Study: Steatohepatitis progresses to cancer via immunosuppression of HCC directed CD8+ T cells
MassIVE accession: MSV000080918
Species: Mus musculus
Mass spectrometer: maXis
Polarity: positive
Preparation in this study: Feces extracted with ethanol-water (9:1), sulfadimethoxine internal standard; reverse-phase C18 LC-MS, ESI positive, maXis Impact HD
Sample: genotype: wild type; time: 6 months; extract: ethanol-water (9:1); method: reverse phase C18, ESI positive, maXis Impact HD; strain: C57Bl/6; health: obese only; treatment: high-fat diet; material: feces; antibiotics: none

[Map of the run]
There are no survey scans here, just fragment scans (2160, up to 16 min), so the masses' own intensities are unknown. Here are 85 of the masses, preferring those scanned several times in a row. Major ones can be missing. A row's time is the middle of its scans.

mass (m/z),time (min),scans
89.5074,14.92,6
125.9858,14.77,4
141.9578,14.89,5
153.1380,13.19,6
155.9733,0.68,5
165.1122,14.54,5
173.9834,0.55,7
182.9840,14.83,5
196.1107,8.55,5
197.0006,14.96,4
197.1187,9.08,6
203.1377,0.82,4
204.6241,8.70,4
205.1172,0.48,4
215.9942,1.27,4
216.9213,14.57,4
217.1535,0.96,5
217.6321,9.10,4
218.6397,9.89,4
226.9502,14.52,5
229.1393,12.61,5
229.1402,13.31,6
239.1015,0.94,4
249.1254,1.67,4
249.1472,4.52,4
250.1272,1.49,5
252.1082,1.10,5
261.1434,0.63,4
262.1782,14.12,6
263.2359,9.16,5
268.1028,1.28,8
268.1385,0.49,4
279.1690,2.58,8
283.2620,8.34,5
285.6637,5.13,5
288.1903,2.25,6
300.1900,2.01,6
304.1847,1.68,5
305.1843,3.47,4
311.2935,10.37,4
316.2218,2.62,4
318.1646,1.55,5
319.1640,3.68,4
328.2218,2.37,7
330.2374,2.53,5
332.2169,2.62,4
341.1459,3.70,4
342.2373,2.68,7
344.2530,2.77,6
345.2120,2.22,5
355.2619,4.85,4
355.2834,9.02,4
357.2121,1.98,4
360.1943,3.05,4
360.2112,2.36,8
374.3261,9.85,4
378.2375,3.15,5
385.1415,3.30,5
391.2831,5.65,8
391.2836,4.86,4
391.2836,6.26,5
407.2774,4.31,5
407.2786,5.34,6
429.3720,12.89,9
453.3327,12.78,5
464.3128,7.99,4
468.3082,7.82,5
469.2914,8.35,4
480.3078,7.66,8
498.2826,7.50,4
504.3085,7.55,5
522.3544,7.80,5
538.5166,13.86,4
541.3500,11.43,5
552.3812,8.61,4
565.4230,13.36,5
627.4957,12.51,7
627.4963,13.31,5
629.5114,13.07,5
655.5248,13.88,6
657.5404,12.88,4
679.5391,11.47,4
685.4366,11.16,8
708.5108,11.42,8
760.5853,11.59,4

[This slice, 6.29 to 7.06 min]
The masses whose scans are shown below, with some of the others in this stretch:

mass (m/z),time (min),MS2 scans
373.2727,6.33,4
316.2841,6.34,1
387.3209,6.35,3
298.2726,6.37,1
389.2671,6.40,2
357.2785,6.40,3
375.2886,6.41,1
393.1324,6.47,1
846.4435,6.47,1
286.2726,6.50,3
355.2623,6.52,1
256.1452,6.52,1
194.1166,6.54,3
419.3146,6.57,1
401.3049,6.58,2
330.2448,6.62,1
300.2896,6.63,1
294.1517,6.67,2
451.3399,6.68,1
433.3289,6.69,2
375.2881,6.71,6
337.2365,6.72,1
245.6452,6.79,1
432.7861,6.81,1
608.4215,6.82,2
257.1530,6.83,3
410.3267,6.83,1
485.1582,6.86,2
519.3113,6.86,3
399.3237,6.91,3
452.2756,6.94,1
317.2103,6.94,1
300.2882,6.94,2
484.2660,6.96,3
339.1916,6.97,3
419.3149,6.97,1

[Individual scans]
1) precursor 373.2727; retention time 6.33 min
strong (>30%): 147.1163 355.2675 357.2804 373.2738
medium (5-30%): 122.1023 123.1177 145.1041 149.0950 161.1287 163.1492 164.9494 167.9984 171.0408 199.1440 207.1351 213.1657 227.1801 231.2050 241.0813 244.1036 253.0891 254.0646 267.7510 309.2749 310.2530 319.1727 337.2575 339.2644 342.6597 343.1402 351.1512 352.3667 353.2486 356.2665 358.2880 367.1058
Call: The ion is C24H37O3+.

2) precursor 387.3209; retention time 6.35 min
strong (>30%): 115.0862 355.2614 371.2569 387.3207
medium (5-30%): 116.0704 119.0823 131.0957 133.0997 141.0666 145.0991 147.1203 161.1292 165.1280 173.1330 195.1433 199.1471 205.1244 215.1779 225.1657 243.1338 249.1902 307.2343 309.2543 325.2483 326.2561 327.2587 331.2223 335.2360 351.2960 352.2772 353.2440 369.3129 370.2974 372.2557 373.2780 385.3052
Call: Ion formula probably C21H43N2O4+. A better scan would help confirm this.

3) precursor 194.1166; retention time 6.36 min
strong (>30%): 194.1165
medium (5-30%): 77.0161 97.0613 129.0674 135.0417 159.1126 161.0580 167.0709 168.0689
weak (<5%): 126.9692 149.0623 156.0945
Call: Ion formula probably C11H16NO2+.

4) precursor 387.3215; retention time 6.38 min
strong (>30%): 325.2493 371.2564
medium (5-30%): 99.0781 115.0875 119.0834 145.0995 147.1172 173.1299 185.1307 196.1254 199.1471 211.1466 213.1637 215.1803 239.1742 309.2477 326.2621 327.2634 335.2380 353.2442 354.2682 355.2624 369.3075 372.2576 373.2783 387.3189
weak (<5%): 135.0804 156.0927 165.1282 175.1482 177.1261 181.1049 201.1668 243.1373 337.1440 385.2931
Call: The ion is C21H43N2O4+. A better scan would help confirm this. Much of the strong signal is not assigned to this ion.

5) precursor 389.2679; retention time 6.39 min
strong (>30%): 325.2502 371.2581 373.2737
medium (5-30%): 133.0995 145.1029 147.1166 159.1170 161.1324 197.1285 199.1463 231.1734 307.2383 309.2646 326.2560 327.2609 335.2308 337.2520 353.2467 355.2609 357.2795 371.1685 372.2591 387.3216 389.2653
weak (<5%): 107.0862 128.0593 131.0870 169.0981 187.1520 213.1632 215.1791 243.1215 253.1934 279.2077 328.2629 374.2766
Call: The ion is C24H37O4+. Likely class: Steroids and steroid derivatives.
Peak assignments:
133.0995 C10H13+
147.1166 C11H15+
159.1170 C12H15+
161.1324 C12H17+
199.1463 C15H19+ (C9H18O4 lost)
213.1632 C16H21+ (C8H16O4 lost)
215.1791 C16H23+ (C8H14O4 lost)
231.1734 C16H23O+ (C8H14O3 lost)
307.2383 C23H31+
325.2502 C23H33O+ (CH2O2 + H2O lost)
353.2467 C24H33O2+ (2 H2O lost)
371.2581 C24H35O3+ (H2O lost)
389.2653 precursor

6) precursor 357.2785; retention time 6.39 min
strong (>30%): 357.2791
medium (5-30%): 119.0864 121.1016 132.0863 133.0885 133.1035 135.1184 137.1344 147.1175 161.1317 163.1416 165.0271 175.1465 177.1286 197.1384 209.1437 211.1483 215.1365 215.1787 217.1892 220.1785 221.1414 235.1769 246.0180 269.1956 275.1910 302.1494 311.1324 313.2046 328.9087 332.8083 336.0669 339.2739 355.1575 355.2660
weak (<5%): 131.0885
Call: Ion formula probably C24H37O2+.

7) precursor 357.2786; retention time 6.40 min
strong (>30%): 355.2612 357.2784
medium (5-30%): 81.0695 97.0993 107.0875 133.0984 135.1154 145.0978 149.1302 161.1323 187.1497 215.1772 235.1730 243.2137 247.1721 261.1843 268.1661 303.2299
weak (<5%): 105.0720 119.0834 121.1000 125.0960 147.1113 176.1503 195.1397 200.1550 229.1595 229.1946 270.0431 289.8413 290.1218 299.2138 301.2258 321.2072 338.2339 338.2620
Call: Ion formula probably C24H37O2+.

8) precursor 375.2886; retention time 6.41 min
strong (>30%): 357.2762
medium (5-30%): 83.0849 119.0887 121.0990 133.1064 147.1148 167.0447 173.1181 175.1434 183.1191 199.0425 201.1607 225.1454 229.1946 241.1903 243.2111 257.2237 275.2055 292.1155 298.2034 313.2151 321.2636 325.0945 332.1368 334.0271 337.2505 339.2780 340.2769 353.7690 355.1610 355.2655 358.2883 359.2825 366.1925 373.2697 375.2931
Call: The ion is C24H39O3+.

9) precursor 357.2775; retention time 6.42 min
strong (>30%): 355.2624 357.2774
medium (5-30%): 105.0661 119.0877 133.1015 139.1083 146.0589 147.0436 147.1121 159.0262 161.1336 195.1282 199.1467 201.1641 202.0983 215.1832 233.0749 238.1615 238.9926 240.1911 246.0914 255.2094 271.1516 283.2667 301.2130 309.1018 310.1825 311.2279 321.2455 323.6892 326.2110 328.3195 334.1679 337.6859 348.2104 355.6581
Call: Ion formula probably C24H37O2+.

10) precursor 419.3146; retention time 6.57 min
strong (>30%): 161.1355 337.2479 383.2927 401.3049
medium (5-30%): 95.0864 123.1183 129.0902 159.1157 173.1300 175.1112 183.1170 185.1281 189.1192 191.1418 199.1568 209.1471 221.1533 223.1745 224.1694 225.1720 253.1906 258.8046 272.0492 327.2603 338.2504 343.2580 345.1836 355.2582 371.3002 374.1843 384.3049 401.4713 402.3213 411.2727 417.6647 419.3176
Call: The ion is C26H43O4+.
Peak assignments:
95.0864 C7H11+
129.0902 C7H13O2+
159.1157 C12H15+
175.1112 C12H15O+
183.1170 C14H15+
191.1418 C13H19O+
221.1533 C14H21O2+ (C12H22O2 lost)
383.2927 C26H39O2+ (2 H2O lost)
401.3049 C26H41O3+ (H2O lost)
419.3176 precursor

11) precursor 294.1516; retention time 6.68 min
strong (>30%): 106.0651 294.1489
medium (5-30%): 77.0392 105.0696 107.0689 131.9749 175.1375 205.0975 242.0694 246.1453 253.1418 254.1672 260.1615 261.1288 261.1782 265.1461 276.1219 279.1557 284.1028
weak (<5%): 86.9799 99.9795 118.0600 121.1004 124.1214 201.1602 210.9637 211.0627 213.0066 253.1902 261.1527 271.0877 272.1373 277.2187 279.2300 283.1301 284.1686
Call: Ion formula probably C12H24NO7+. This spectrum alone may not be enough to confirm it.
Peak assignments:
77.0392 C6H5+
105.0696 C8H9+
106.0651 C7H8N+

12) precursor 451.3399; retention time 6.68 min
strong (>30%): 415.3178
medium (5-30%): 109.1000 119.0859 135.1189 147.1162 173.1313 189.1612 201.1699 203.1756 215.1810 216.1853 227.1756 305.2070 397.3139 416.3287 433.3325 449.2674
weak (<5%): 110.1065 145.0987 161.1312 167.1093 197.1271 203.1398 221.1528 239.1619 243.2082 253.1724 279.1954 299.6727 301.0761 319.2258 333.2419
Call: The ion is C27H47O5+.
Peak assignments:
109.1000 C8H13+
119.0859 C9H11+
147.1162 C11H15+
161.1312 C12H17+
173.1313 C13H17+
319.2258 C20H31O3+ (C7H16O2 lost)
333.2419 C21H33O3+ (C6H14O2 lost)
415.3178 C27H43O3+ (2 H2O lost)
433.3325 C27H45O4+ (H2O lost)

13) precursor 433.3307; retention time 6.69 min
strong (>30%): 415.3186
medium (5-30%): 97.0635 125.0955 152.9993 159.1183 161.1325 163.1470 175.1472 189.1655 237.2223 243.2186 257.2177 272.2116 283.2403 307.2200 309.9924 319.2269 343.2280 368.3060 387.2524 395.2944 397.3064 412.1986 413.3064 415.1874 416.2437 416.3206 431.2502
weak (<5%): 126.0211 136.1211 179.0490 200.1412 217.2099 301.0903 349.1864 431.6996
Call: The ion is C27H45O4+.
Peak assignments:
97.0635 C6H9O+
125.0955 C8H13O+
161.1325 C12H17+
163.1470 C12H19+
175.1472 C13H19+
237.2223 C16H29O+ (C11H16O3 lost)
283.2403 C21H31+ (C6H14O4 lost)
319.2269 C20H31O3+ (C7H14O lost)
397.3064 C27H41O2+ (2 H2O lost)
415.3186 C27H43O3+ (H2O lost)

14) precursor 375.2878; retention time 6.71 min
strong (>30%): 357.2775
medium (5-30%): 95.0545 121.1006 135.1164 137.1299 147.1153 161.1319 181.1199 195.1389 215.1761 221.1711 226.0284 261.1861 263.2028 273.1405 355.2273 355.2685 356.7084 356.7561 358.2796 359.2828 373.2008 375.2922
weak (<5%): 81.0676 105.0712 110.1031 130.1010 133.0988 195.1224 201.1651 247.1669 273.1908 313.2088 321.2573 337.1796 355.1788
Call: The ion is C24H39O3+. Likely class: Steroids and steroid derivatives.
Peak assignments:
121.1006 C9H13+
135.1164 C10H15+
147.1153 C11H15+
161.1319 C12H17+
247.1669 C16H23O2+ (C8H16O lost)
321.2573 C24H33+ (3 H2O lost)
357.2775 C24H37O2+ (H2O lost)
375.2922 precursor

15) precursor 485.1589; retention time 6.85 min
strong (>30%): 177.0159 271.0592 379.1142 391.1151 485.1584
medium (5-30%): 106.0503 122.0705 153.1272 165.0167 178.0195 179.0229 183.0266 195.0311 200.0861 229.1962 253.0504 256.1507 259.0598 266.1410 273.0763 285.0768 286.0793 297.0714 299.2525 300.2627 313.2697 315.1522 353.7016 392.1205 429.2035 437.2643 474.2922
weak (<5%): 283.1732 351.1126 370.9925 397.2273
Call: Ion C29H25O7+, likely [M+H]+ of C29H24O7; structure open. Likely class: Diarylheptanoids.
Peak assignments:
165.0167 C8H5O4+
183.0266 C8H7O5+
253.0504 C15H9O4+
259.0598 C14H11O5+
271.0592 C15H11O5+
273.0763 C15H13O5+
285.0768 C16H13O5+
351.1126 C28H15+
379.1142 C22H19O6+ (C7H6O lost)
391.1151 C23H19O6+ (C6H6O lost)
485.1584 precursor

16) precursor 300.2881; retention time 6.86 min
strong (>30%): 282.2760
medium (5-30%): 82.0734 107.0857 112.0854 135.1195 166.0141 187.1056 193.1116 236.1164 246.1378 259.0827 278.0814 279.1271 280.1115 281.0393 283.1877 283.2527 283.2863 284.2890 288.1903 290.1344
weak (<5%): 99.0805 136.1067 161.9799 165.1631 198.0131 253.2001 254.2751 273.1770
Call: The ion is C18H38NO2+.
Peak assignments:
99.0805 C6H11O+
107.0857 C8H11+
282.2760 C18H36NO+ (H2O lost)

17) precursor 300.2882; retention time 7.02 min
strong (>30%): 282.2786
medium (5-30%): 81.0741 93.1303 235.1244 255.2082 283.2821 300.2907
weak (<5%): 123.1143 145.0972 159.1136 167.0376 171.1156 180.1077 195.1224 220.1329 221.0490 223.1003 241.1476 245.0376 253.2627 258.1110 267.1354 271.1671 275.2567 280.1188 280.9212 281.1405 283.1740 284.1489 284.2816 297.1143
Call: The ion is C18H38NO2+.
Peak assignments:
282.2786 C18H36NO+ (H2O lost)
300.2907 precursor

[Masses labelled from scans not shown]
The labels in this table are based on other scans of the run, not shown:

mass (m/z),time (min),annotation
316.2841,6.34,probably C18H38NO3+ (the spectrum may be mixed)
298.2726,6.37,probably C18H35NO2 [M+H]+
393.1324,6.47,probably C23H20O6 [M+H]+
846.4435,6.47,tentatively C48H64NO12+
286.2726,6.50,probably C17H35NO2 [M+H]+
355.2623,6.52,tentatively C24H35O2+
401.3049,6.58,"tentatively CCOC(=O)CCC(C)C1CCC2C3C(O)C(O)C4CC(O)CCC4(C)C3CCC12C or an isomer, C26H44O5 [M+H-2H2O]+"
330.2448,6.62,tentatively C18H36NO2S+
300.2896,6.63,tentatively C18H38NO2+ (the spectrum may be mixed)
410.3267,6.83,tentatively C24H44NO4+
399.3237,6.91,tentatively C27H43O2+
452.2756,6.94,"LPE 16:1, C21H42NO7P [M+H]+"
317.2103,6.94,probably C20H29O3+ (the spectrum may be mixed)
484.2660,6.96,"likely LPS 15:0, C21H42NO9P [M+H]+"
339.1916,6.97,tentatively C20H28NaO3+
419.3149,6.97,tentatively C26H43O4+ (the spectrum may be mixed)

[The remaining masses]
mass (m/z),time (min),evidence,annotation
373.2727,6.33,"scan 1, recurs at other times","probably C24H37O3+ (perhaps background, or a peak's tail)"
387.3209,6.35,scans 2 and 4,tentatively C21H43N2O4+
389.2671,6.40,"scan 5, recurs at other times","C24H37O4+ (perhaps background, or a peak's tail)"
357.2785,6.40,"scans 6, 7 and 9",tentatively C24H37O2+
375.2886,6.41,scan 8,probably C24H39O3+
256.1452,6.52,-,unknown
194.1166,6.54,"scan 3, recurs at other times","tentatively C11H16NO2+ (perhaps background, or a peak's tail)"
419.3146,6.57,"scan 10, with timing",probably [M+H-H2O]+ of the molecule that gives 401.3049 (C26H44O5)
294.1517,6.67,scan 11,tentatively C12H24NO7+
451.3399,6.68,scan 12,C27H47O5+
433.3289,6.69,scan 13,C27H45O4+
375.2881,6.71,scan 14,C24H39O3+
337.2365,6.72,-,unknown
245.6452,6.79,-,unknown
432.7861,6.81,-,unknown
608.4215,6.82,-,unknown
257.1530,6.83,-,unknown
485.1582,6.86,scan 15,probably C29H24O7 [M+H]+
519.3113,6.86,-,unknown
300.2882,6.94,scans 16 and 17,C18H38NO2+

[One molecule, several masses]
- At 6.58 min, 2 masses probably come from one molecule, tentatively CCOC(=O)CCC(C)C1CCC2C3C(O)C(O)C4CC(O)CCC4(C)C3CCC12C or an isomer (C26H44O5): 401.3049 [M+H-2H2O]+ and 419.3146 [M+H-H2O]+.